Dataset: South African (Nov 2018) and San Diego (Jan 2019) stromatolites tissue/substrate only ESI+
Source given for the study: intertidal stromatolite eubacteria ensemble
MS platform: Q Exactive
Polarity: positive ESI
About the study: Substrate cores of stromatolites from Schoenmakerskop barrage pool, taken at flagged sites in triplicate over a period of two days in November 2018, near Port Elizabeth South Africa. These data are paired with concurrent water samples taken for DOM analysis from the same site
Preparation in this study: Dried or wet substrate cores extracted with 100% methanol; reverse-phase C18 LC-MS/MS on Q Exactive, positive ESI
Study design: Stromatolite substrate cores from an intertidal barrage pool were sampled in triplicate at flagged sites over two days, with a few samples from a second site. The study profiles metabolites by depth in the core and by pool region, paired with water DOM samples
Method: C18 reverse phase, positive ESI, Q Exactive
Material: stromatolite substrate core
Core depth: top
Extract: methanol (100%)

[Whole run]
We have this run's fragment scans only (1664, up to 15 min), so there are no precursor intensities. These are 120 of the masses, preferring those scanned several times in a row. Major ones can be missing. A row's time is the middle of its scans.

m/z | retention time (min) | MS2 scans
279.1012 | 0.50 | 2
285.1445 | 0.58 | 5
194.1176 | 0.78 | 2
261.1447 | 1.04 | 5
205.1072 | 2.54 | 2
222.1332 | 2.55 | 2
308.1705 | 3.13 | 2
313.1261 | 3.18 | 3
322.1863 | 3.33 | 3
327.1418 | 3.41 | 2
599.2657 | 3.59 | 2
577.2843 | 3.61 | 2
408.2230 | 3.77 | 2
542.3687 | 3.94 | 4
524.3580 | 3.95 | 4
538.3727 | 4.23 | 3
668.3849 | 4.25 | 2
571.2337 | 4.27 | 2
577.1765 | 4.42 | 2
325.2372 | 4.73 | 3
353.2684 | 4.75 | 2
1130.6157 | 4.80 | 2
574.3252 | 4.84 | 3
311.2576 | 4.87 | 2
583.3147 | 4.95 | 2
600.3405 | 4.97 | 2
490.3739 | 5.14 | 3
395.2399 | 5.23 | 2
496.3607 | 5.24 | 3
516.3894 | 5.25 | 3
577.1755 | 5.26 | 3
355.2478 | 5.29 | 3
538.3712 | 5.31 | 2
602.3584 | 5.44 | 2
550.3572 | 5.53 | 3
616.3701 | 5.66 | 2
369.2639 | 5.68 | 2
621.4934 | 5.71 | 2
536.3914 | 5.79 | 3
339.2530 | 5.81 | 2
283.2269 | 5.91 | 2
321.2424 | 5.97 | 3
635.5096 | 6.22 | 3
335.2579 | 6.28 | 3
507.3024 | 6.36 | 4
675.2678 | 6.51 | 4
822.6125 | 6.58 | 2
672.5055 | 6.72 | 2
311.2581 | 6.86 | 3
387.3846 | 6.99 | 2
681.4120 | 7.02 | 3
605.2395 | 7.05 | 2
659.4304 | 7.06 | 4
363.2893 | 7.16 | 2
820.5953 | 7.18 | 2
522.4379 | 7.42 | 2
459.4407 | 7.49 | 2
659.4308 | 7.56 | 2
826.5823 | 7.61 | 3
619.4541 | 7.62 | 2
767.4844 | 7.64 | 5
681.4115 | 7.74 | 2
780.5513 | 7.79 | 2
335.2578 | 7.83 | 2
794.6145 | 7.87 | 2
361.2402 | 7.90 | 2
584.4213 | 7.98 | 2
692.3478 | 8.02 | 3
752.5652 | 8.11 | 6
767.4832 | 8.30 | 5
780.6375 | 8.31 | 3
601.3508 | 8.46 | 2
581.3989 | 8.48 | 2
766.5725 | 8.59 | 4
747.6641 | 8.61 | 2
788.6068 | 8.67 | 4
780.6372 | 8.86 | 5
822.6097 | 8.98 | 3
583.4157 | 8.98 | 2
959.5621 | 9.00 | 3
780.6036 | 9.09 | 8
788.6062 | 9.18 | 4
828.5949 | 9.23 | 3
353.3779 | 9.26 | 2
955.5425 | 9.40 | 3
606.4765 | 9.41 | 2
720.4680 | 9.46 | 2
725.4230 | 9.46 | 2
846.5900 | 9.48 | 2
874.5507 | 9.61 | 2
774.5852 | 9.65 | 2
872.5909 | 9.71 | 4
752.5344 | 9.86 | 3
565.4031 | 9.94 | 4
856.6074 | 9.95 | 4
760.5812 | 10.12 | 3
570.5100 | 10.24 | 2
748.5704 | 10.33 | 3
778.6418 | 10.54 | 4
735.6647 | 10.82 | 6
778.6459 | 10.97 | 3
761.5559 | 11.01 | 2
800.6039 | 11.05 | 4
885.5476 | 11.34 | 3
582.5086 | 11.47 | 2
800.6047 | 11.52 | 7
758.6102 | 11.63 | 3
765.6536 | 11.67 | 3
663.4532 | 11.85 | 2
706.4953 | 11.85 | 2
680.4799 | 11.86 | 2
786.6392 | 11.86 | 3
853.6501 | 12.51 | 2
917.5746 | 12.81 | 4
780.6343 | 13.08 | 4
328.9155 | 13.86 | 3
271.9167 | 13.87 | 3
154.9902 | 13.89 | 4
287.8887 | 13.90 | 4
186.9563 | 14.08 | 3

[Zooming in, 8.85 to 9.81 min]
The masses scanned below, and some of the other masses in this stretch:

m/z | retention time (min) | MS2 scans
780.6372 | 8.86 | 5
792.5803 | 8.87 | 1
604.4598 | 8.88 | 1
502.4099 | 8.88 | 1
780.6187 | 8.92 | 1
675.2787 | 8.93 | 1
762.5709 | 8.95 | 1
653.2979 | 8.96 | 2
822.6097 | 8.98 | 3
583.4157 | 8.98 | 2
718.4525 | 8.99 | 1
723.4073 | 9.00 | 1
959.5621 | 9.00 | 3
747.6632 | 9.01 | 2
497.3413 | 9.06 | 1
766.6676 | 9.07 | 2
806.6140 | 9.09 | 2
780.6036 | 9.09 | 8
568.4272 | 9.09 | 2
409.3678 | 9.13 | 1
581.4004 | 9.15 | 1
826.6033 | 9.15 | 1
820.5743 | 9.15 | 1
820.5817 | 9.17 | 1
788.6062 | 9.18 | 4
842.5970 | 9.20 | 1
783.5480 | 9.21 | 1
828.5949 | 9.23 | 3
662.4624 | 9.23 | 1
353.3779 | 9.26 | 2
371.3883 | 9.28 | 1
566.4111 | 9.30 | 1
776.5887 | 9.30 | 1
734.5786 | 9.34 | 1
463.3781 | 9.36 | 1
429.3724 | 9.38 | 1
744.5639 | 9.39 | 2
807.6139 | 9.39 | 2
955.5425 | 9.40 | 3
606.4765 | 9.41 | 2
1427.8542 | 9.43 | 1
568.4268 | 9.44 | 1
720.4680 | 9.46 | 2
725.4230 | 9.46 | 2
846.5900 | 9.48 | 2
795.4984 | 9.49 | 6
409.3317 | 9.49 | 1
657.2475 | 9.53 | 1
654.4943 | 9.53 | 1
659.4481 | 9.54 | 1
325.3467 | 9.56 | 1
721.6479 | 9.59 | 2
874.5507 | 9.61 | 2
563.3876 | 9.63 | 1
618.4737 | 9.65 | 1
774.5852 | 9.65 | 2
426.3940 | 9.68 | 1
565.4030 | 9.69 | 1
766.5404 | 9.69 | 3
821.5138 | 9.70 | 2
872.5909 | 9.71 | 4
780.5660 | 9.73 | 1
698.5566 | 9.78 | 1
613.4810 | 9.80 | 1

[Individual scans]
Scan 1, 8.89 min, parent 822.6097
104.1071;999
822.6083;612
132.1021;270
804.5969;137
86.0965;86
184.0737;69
Neutral losses: H2O to 804.5969. By mass alone: 132.1021 C6H14NO2+, 104.1071 C5H14NO+, 86.0965 C5H12N+. No confident formula. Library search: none.

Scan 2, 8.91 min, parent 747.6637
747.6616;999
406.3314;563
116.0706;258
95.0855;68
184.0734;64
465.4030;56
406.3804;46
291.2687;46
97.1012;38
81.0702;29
By mass alone: 116.0706 C5H10NO2+, 97.1012 C7H13+, 95.0855 C7H11+, 81.0702 C6H9+. No confident formula. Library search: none.

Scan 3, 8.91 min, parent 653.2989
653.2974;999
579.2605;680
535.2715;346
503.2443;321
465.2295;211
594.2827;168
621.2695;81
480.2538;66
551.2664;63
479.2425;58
Likely formula C37H40N4O7 ([M+H]+, ion C37H41N4O7+). Estimated probability 0.96. Likely class: Tetrapyrroles and derivatives.
Peaks:
- m/z 465.2295 C29H29N4O2+
- m/z 480.2538 C32H34NO3+
- m/z 535.2715 C33H35N4O3+
- m/z 551.2664 C33H35N4O4+
- m/z 579.2605 C34H35N4O5+ loss of C3H6O2
- m/z 621.2695 C36H37N4O6+ loss of CH4O
- m/z 653.2974 precursor
Possible structures for C37H40N4O7 [M+H]+ (probability):
- C=Cc1c(C)c2cc3nc(c4c5nc(cc6[nH]c(cc1[nH]2)c(C)c6CC)C(C)=C5C(=O)OC4(OC)C(=O)OC)C(CCC(=O)OC)C3C: 0.27
- C=Cc1c2[nH]c(c1C)C=C1N=C(C(=C(O)C(=O)OC)C3=NC(=CC4=NC(=C2)C(C)=C4CC)C(C)=C3C(=O)OC)C(CCC(=O)OC)C1C: 0.24
- CCC1=C(C=O)c2cc3[nH]c(cc4nc(c5c6[nH]c(cc1n2)c(C)c6C(=O)C5(OC)C(=O)OC)C(CCC(=O)OC)C4C)c(C)c3CC (in silico): 0.03
- none of these: 0.46

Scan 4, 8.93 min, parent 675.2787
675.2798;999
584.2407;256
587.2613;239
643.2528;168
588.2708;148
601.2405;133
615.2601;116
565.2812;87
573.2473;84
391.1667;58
Appears at about the same time as scan 3, and together they fit one molecule, C37H40N4O7, as [M+H]+ there and [M+Na]+ here. That would make the ion C37H40N4NaO7+.
Peaks:
- m/z 565.2812 C34H37N4O4+
- m/z 587.2613 C34H36N4NaO4+ loss of C3H4O3
- m/z 601.2405 C34H34N4NaO5+ loss of C3H6O2
- m/z 643.2528 C36H36N4NaO6+ loss of CH4O
- m/z 675.2798 precursor

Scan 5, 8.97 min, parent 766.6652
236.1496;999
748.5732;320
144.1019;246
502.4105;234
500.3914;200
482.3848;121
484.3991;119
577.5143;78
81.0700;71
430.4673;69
By mass alone: 144.1019 C7H14NO2+, 81.0700 C6H9+. No confident formula. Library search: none.

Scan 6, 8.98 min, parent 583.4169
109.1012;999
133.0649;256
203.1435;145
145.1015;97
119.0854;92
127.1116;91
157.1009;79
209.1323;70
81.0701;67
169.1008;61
Ion formula C40H55O3+; adduct and structure open. Estimated probability 1.00. Likely class: Prenol lipids.
Peaks:
- m/z 81.0701 C6H9+
- m/z 109.1012 C8H13+
- m/z 119.0854 C9H11+
- m/z 127.1116 C8H15O+
- m/z 133.0649 C9H9O+
- m/z 145.1015 C11H13+
- m/z 157.1009 C12H13+
- m/z 169.1008 C13H13+
- m/z 203.1435 C14H19O+
- m/z 209.1323 C16H17+

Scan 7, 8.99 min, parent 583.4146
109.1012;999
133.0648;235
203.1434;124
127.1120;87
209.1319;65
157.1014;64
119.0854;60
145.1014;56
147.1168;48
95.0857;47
Ion formula C40H55O3+; adduct and structure open. Estimated probability 1.00. Likely class: Prenol lipids.
Peaks:
- m/z 95.0857 C7H11+
- m/z 109.1012 C8H13+
- m/z 119.0854 C9H11+
- m/z 127.1120 C8H15O+
- m/z 133.0648 C9H9O+
- m/z 145.1014 C11H13+
- m/z 147.1168 C11H15+
- m/z 157.1014 C12H13+
- m/z 203.1434 C14H19O+
- m/z 209.1319 C16H17+

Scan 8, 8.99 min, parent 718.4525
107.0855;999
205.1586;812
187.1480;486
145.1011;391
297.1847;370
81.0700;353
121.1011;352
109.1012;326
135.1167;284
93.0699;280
Likely formula C40H60O10 ([M+NH4]+, ion C40H64NO10+). Estimated probability 0.85.
Peaks:
- m/z 81.0700 C6H9+
- m/z 93.0699 C7H9+
- m/z 107.0855 C8H11+
- m/z 109.1012 C8H13+
- m/z 121.1011 C9H13+
- m/z 135.1167 C10H15+
- m/z 145.1011 C11H13+
- m/z 187.1480 C14H19+
- m/z 205.1586 C14H21O+
- m/z 297.1847 C20H25O2+

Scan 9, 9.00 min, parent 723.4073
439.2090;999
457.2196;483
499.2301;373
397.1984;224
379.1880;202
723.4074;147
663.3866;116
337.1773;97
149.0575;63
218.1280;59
Elutes with scan 8, and together they fit one molecule, C40H60O10, as [M+NH4]+ there and [M+Na]+ here. That would make the ion C40H60NaO10+.
Peaks:
- m/z 149.0575 C7H10NaO2+
- m/z 337.1773 C20H26NaO3+
- m/z 379.1880 C22H28NaO4+
- m/z 397.1984 C22H30NaO5+
- m/z 439.2090 C24H32NaO6+
- m/z 457.2196 C24H34NaO7+
- m/z 499.2301 C26H36NaO8+
- m/z 663.3866 C38H56NaO8+ loss of C2H4O2
- m/z 723.4074 precursor

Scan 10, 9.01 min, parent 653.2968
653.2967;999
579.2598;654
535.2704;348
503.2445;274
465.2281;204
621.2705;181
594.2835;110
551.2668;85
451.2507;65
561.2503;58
Likely formula C37H40N4O7 ([M+H]+, ion C37H41N4O7+). Estimated probability 0.95. Likely class: Tetrapyrroles and derivatives.
Peaks:
- m/z 561.2503 C34H33N4O4+ loss of C3H8O3
- m/z 579.2598 C34H35N4O5+ loss of C3H6O2
- m/z 621.2705 C36H37N4O6+ loss of CH4O
- m/z 653.2967 precursor
Possible structures for C37H40N4O7 [M+H]+ (probability):
- C=Cc1c(C)c2cc3nc(c4c5nc(cc6[nH]c(cc1[nH]2)c(C)c6CC)C(C)=C5C(=O)OC4(OC)C(=O)OC)C(CCC(=O)OC)C3C: 0.27
- C=Cc1c2[nH]c(c1C)C=C1N=C(C(=C(O)C(=O)OC)C3=NC(=CC4=NC(=C2)C(C)=C4CC)C(C)=C3C(=O)OC)C(CCC(=O)OC)C1C: 0.24
- CCC1=C(C=O)c2cc3[nH]c(cc4nc(c5c6[nH]c(cc1n2)c(C)c6C(=O)C5(OC)C(=O)OC)C(CCC(=O)OC)C4C)c(C)c3CC (in silico): 0.03
- none of these: 0.46

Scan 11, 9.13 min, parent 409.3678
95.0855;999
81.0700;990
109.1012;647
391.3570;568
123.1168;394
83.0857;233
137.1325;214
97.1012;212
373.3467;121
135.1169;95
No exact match. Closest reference: FA 22:1 ([M+H]+ 339.3258), shifted by +70.0419 (+C4H6O). 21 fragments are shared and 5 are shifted. Likely C26H48O3, observed as [M+H]+. The scaffold is a hypothesis.
Peaks:
- m/z 81.0700 C6H9+
- m/z 83.0857 C6H11+
- m/z 95.0855 C7H11+
- m/z 97.1012 C7H13+
- m/z 109.1012 C8H13+
- m/z 123.1168 C9H15+
- m/z 135.1169 C10H15+
- m/z 137.1325 C10H17+
- m/z 373.3467 C26H45O+ loss of 2 H2O
- m/z 391.3570 C26H47O2+ loss of H2O

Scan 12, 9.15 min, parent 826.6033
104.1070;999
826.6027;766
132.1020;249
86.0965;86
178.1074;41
By mass alone: 132.1020 C6H14NO2+, 104.1070 C5H14NO+, 86.0965 C5H12N+. No confident formula. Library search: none.

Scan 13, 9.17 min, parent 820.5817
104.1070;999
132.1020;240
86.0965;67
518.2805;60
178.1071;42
By mass alone: 132.1020 C6H14NO2+, 104.1070 C5H14NO+, 86.0965 C5H12N+. No confident formula. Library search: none.

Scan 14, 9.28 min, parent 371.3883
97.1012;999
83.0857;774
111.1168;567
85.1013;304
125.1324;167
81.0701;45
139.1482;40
Likely formula C24H50O2 ([M+H]+, ion C24H51O2+). Estimated probability 0.93. Likely class: Fatty Acyls.
Peaks:
- m/z 81.0701 C6H9+
- m/z 83.0857 C6H11+
- m/z 85.1013 C6H13+
- m/z 97.1012 C7H13+
- m/z 111.1168 C8H15+
- m/z 125.1324 C9H17+
- m/z 139.1482 C10H19+
Possible structures for C24H50O2 [M+H]+ (probability):
- tetracosane-1,14-diol, CCCCCCCCCCC(O)CCCCCCCCCCCCCO: 0.12
- tetracosane-1,15-diol, CCCCCCCCCC(O)CCCCCCCCCCCCCCO: 0.09
- tetracosane-1,12-diol, CCCCCCCCCCCCC(O)CCCCCCCCCCCO: 0.08
- 1,24-Tetracosanediol, OCCCCCCCCCCCCCCCCCCCCCCCCO: 0.05
- CCCCCCCCCCCC(O)CCCCCCCCCCCCO (in silico): 0.04
- none of these: 0.62

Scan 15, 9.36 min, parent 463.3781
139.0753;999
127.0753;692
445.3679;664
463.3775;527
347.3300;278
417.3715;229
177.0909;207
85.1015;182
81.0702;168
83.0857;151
Ion formula C29H51O4+; adduct and structure open. Estimated probability 0.99.
Peaks:
- m/z 81.0702 C6H9+
- m/z 83.0857 C6H11+
- m/z 85.1015 C6H13+
- m/z 127.0753 C7H11O2+
- m/z 139.0753 C8H11O2+
- m/z 177.0909 C11H13O2+
- m/z 347.3300 C24H43O+
- m/z 417.3715 C28H49O2+ loss of CH2O2
- m/z 445.3679 C29H49O3+ loss of H2O
- m/z 463.3775 precursor

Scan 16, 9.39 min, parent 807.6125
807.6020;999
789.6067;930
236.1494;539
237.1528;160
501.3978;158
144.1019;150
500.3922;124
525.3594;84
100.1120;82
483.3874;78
By mass alone: 144.1019 C7H14NO2+, 100.1120 C6H14N+. No confident formula. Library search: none.

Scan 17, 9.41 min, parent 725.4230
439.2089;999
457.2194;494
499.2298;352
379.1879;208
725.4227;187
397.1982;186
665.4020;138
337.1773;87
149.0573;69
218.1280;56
Likely formula C40H62O10 ([M+Na]+, ion C40H62NaO10+). Another ion of the same compound would help confirm this. Estimated probability 0.72.
Peaks:
- m/z 149.0573 C7H10NaO2+
- m/z 337.1773 C20H26NaO3+
- m/z 379.1879 C22H28NaO4+
- m/z 397.1982 C22H30NaO5+
- m/z 439.2089 C24H32NaO6+
- m/z 457.2194 C24H34NaO7+
- m/z 499.2298 C26H36NaO8+
- m/z 665.4020 C38H58NaO8+ loss of C2H4O2
- m/z 725.4227 precursor

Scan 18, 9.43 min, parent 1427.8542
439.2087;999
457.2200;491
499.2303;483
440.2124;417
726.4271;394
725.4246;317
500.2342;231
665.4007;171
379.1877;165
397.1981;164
Appears at about the same time as scan 17, and the two masses fit one molecule, C40H62O10, as [M+Na]+ there and [2M+Na]+ here. Going by this scan only: No confident formula. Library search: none.

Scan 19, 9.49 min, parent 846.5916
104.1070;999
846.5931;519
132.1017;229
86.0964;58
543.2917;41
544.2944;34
By mass alone: 132.1017 C6H14NO2+, 104.1070 C5H14NO+, 86.0964 C5H12N+. No confident formula. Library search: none.

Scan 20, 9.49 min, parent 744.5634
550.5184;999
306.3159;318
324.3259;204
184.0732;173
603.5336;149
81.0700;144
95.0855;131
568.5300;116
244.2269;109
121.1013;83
Likely formula C41H77NO10 ([M+H]+, ion C41H78NO10+). Estimated probability 0.93. Likely class: Sphingolipids.
Peaks:
- m/z 81.0700 C6H9+
- m/z 95.0855 C7H11+
- m/z 121.1013 C9H13+
- m/z 244.2269 C14H30NO2+
- m/z 306.3159 C21H40N+
- m/z 324.3259 C21H42NO+
- m/z 550.5184 C35H68NO3+
- m/z 568.5300 C35H70NO4+
- m/z 603.5336 C39H71O4+
Possible structures for C41H77NO10 [M+H]+ (probability):
- CCCCCCCCCCCCC(O)C(=O)NC(COC1OC(C(=O)O)C(O)C(O)C1O)C(O)CCCCCCCCCC1CC1CCCCCC: 0.50
- none of these: 0.50

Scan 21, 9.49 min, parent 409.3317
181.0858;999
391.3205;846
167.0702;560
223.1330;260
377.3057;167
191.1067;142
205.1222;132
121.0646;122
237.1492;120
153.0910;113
Ion formula C25H45O4+; adduct and structure open. Estimated probability 0.97.
Peaks:
- m/z 121.0646 C8H9O+
- m/z 153.0910 C9H13O2+
- m/z 167.0702 C9H11O3+
- m/z 181.0858 C10H13O3+
- m/z 191.1067 C12H15O2+
- m/z 205.1222 C13H17O2+
- m/z 223.1330 C13H19O3+
- m/z 237.1492 C14H21O3+
- m/z 377.3057 C24H41O3+ loss of CH4O
- m/z 391.3205 C25H43O3+ loss of H2O

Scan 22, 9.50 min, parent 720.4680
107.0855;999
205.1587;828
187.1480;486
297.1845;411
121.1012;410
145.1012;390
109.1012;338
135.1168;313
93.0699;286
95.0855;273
Appears at about the same time as scan 17, and together they fit one molecule, C40H62O10, as [M+Na]+ there and [M+NH4]+ here. The ion is then C40H66NO10+.
Peaks:
- m/z 93.0699 C7H9+
- m/z 95.0855 C7H11+
- m/z 107.0855 C8H11+
- m/z 109.1012 C8H13+
- m/z 121.1012 C9H13+
- m/z 135.1168 C10H15+
- m/z 145.1012 C11H13+
- m/z 187.1480 C14H19+
- m/z 205.1587 C14H21O+
- m/z 297.1845 C20H25O2+

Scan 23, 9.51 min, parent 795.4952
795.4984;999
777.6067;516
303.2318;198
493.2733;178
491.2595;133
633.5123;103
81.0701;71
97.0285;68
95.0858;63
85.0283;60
By mass alone: 97.0285 C5H5O2+, 95.0858 C7H11+, 85.0283 C4H5O2+, 81.0701 C6H9+. No confident formula. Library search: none.

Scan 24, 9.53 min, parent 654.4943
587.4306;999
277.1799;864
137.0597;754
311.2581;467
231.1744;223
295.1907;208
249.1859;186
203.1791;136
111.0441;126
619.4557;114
Likely formula C37H64O8 ([M+NH4]+, ion C37H68NO8+). Estimated probability 0.98.
Peaks:
- m/z 111.0441 C6H7O2+
- m/z 137.0597 C8H9O2+
- m/z 203.1791 C15H23+
- m/z 231.1744 C16H23O+
- m/z 249.1859 C16H25O2+
- m/z 277.1799 C17H25O3+
- m/z 295.1907 C17H27O4+
- m/z 311.2581 C19H35O3+
- m/z 587.4306 C36H59O6+
- m/z 619.4557 C37H63O7+ loss of H2O + NH3

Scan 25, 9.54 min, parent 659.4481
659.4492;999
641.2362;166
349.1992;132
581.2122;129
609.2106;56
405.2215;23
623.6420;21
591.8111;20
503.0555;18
Appears at about the same time as scan 24, and together they fit one molecule, C37H64O8, as [M+NH4]+ there and [M+Na]+ here. So this ion is probably C37H64NaO8+.

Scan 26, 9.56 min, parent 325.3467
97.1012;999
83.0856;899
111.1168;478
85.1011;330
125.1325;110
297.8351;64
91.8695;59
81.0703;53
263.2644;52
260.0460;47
Tentatively the lipid FOH 22:1 (C22H44O, [M+H]+). Estimated probability 0.52.
Peaks:
- m/z 81.0703 C6H9+
- m/z 83.0856 C6H11+
- m/z 85.1011 C6H13+
- m/z 97.1012 C7H13+
- m/z 111.1168 C8H15+
- m/z 125.1325 C9H17+

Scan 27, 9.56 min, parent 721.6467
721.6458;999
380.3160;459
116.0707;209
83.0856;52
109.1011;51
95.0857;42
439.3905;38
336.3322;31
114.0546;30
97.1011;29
By mass alone: 116.0707 C5H10NO2+, 114.0546 C5H8NO2+, 109.1011 C8H13+, 97.1011 C7H13+, 95.0857 C7H11+, 83.0856 C6H11+. Formula candidates: C44H85N2O5+, score 0.36. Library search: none.

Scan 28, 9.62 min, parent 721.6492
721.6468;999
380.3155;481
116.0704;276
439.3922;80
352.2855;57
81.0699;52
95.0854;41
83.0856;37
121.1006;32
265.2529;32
By mass alone: 121.1006 C9H13+, 116.0704 C5H10NO2+, 95.0854 C7H11+, 83.0856 C6H11+, 81.0699 C6H9+. No confident formula. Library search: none.

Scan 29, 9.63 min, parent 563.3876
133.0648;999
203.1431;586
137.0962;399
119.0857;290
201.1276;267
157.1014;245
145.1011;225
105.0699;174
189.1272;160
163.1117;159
Best ion formula, uncertain: C40H51O2+. Another ion of the same compound would help confirm this. Estimated probability 0.52.
Peaks:
- m/z 105.0699 C8H9+
- m/z 119.0857 C9H11+
- m/z 133.0648 C9H9O+
- m/z 137.0962 C9H13O+
- m/z 145.1011 C11H13+
- m/z 157.1014 C12H13+
- m/z 163.1117 C11H15O+
- m/z 189.1272 C13H17O+
- m/z 201.1276 C14H17O+
- m/z 203.1431 C14H19O+

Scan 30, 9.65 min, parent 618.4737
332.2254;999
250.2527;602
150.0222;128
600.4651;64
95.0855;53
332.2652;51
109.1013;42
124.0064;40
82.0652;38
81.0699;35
Tentatively Flavocristamide A, CC(C)CCCCCCCCCC=CC(O)C(CS(=O)(=O)O)NC(=O)CC(O)CCCCCCCCCCCC(C)C or a related isomer (C34H67NO6S, [M+H]+). Estimated probability 0.51. Likely class: Fatty Acyls.
Peaks:
- m/z 95.0855 C7H11+
- m/z 109.1013 C8H13+
- m/z 124.0064 C2H6NO3S+
- m/z 150.0222 C4H8NO3S+
- m/z 250.2527 C17H32N+
- m/z 332.2254 C17H34NO3S+
- m/z 600.4651 C34H66NO5S+ loss of H2O

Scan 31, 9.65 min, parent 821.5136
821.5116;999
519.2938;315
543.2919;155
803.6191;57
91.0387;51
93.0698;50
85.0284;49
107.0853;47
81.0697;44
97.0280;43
By mass alone: 107.0853 C8H11+, 93.0698 C7H9+, 91.0387 C3H7O3+, 85.0284 C4H5O2+, 81.0697 C6H9+. No confident formula. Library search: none.

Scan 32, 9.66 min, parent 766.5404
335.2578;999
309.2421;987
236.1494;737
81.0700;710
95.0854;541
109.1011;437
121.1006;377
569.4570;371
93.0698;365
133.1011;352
Likely formula C43H76NO8P ([M+H]+, ion C43H77NO8P+). A better scan would help confirm this. Estimated probability 0.78.
Peaks:
- m/z 81.0700 C6H9+
- m/z 93.0698 C7H9+
- m/z 95.0854 C7H11+
- m/z 109.1011 C8H13+
- m/z 121.1006 C9H13+
- m/z 133.1011 C10H13+
- m/z 236.1494 C10H22NO5+
- m/z 309.2421 C19H33O3+
- m/z 335.2578 C21H35O3+
- m/z 569.4570 C37H61O4+

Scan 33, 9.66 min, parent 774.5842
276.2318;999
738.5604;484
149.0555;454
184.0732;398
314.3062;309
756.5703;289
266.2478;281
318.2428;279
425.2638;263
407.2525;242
No confident formula. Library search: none.

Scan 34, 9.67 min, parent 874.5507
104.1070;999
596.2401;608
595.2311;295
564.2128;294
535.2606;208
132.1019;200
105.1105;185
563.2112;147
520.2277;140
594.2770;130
By mass alone: 132.1019 C6H14NO2+, 104.1070 C5H14NO+. No confident formula. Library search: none.

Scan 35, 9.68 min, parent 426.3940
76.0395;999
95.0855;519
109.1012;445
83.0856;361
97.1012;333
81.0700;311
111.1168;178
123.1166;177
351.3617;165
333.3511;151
Likely formula C26H51NO3 ([M+H]+, ion C26H52NO3+). Estimated probability 0.98.
Peaks:
- m/z 76.0395 C2H6NO2+
- m/z 81.0700 C6H9+
- m/z 83.0856 C6H11+
- m/z 95.0855 C7H11+
- m/z 97.1012 C7H13+
- m/z 109.1012 C8H13+
- m/z 111.1168 C8H15+
- m/z 123.1166 C9H15+
- m/z 333.3511 C24H45+ loss of C2H7NO3
- m/z 351.3617 C24H47O+ loss of C2H5NO2

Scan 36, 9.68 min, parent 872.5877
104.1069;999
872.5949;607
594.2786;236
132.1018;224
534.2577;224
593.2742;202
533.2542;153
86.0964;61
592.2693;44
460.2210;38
By mass alone: 132.1018 C6H14NO2+, 104.1069 C5H14NO+, 86.0964 C5H12N+. No confident formula. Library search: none.

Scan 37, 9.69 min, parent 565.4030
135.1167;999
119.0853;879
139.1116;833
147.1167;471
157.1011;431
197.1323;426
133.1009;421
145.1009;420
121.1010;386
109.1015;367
Ion formula C40H53O2+; adduct and structure open. Estimated probability 1.00. Likely class: Prenol lipids.
Peaks:
- m/z 109.1015 C8H13+
- m/z 119.0853 C9H11+
- m/z 121.1010 C9H13+
- m/z 133.1009 C10H13+
- m/z 135.1167 C10H15+
- m/z 139.1116 C9H15O+
- m/z 145.1009 C11H13+
- m/z 147.1167 C11H15+
- m/z 157.1011 C12H13+
- m/z 197.1323 C15H17+
Possible structures for C40H52O2 [M+H]+ (probability):
- CC(C#CC1=C(C)CC(O)CC1(C)C)=CC=CC(C)=CC=CC=C(C)C=CC=C(C)C#CC1C(C)=CC(O)CC1(C)C: 0.12
- none of these: 0.88

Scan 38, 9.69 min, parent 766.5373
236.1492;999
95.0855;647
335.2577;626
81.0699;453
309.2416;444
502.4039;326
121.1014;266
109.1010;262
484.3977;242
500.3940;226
Likely formula C43H76NO8P ([M+H]+, ion C43H77NO8P+). Estimated probability 0.92. Likely class: Glycerophospholipids. A better scan would help confirm this.
Peaks:
- m/z 81.0699 C6H9+
- m/z 95.0855 C7H11+
- m/z 109.1010 C8H13+
- m/z 121.1014 C9H13+
- m/z 236.1492 C10H22NO5+
- m/z 309.2416 C19H33O3+
- m/z 335.2577 C21H35O3+
- m/z 484.3977 C28H54NO5+
- m/z 502.4039 C28H57NO4P+

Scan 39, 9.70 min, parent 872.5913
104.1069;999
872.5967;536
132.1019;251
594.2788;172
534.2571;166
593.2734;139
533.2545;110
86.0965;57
By mass alone: 132.1019 C6H14NO2+, 104.1069 C5H14NO+, 86.0965 C5H12N+. No confident formula. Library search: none.

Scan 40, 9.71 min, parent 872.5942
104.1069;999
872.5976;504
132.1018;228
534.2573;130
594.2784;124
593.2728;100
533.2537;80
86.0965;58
By mass alone: 132.1018 C6H14NO2+, 104.1069 C5H14NO+, 86.0965 C5H12N+. No confident formula. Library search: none.

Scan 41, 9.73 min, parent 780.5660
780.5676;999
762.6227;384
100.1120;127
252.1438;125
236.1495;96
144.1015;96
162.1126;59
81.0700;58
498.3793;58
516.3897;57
By mass alone: 162.1126 C7H16NO3+, 100.1120 C6H14N+, 81.0700 C6H9+. No confident formula. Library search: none.

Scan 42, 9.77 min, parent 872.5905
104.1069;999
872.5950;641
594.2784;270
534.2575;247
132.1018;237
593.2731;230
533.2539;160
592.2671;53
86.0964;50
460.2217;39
By mass alone: 132.1018 C6H14NO2+, 104.1069 C5H14NO+, 86.0964 C5H12N+. No confident formula. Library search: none.

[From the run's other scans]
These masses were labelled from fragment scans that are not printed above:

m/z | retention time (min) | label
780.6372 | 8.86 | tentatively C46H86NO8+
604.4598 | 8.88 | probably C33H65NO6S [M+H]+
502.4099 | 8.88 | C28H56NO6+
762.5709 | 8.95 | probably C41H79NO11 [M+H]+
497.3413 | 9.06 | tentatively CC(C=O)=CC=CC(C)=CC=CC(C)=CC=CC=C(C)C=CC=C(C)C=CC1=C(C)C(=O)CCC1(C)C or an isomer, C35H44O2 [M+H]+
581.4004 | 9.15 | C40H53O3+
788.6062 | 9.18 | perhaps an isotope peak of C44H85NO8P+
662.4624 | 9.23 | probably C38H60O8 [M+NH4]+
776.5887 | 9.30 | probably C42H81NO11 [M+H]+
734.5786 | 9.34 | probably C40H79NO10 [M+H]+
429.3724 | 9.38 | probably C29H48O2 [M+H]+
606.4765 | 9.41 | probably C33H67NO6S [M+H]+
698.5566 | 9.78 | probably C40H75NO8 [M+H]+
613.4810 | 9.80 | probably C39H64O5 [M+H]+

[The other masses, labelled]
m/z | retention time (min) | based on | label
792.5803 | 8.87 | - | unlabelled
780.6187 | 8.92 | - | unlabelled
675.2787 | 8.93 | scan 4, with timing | probably [M+Na]+ of the molecule that gives 653.2979 (C37H40N4O7)
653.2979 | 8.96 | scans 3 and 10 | probably C37H40N4O7 [M+H]+
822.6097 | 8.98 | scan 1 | unlabelled
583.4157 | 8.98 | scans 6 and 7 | C40H55O3+
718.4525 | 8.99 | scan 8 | probably C40H60O10 [M+NH4]+
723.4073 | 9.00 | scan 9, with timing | probably [M+Na]+ of the molecule that gives 718.4525 (C40H60O10)
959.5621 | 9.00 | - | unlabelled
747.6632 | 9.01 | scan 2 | unlabelled
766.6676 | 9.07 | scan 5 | unlabelled
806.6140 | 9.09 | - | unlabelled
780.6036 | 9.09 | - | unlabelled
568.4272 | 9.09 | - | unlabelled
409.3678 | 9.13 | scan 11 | probably C26H48O3 [M+H]+
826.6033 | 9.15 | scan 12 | unlabelled
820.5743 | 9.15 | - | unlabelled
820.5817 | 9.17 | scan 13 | unlabelled
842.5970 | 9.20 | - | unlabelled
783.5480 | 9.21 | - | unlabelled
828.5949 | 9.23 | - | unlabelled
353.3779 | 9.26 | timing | probably [M+H-H2O]+ of the molecule that gives 371.3883 (C24H50O2)
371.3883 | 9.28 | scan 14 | probably C24H50O2 [M+H]+
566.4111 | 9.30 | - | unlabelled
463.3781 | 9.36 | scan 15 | C29H51O4+
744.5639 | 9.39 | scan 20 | probably C41H77NO10 [M+H]+
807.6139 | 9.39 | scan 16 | unlabelled
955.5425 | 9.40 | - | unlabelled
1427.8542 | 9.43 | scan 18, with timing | probably [2M+Na]+ of the molecule that gives 720.4680 (C40H62O10)
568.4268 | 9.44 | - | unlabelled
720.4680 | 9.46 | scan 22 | probably C40H62O10 [M+NH4]+
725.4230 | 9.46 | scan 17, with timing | probably [M+Na]+ of the molecule that gives 720.4680 (C40H62O10)
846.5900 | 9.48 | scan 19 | unlabelled
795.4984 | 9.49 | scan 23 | unlabelled
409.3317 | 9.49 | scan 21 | C25H45O4+
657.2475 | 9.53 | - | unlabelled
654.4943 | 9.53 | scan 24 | probably C37H64O8 [M+NH4]+
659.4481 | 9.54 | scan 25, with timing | probably [M+Na]+ of the molecule that gives 654.4943 (C37H64O8)
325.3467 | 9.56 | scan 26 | tentatively FOH 22:1, C22H44O [M+H]+
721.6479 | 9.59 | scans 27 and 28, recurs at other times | unlabelled (perhaps background, or a peak's tail)
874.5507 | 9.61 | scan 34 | unlabelled
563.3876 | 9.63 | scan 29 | tentatively C40H51O2+
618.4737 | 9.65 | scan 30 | tentatively Flavocristamide A or an isomer, C34H67NO6S [M+H]+
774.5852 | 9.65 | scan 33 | unlabelled
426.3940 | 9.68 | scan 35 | probably C26H51NO3 [M+H]+
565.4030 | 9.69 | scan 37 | C40H53O2+
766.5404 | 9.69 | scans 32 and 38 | probably C43H76NO8P [M+H]+
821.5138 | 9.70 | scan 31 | unlabelled
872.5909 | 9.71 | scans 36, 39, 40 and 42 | unlabelled
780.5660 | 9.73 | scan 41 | unlabelled

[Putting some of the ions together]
- At 8.96 min, 2 masses probably come from one molecule, C37H40N4O7: 653.2979 [M+H]+ and 675.2787 [M+Na]+.
- At 8.99 min, 2 masses probably come from one molecule, C40H60O10: 718.4525 [M+NH4]+ and 723.4073 [M+Na]+.
- At 9.28 min, 2 masses probably come from one molecule, C24H50O2: 371.3883 [M+H]+ and 353.3779 [M+H-H2O]+.
- At 9.46 min, 3 masses probably come from one molecule, C40H62O10: 720.4680 [M+NH4]+, 725.4230 [M+Na]+ and 1427.8542 [2M+Na]+.
- At 9.53 min, 2 masses probably come from one molecule, C37H64O8: 654.4943 [M+NH4]+ and 659.4481 [M+Na]+.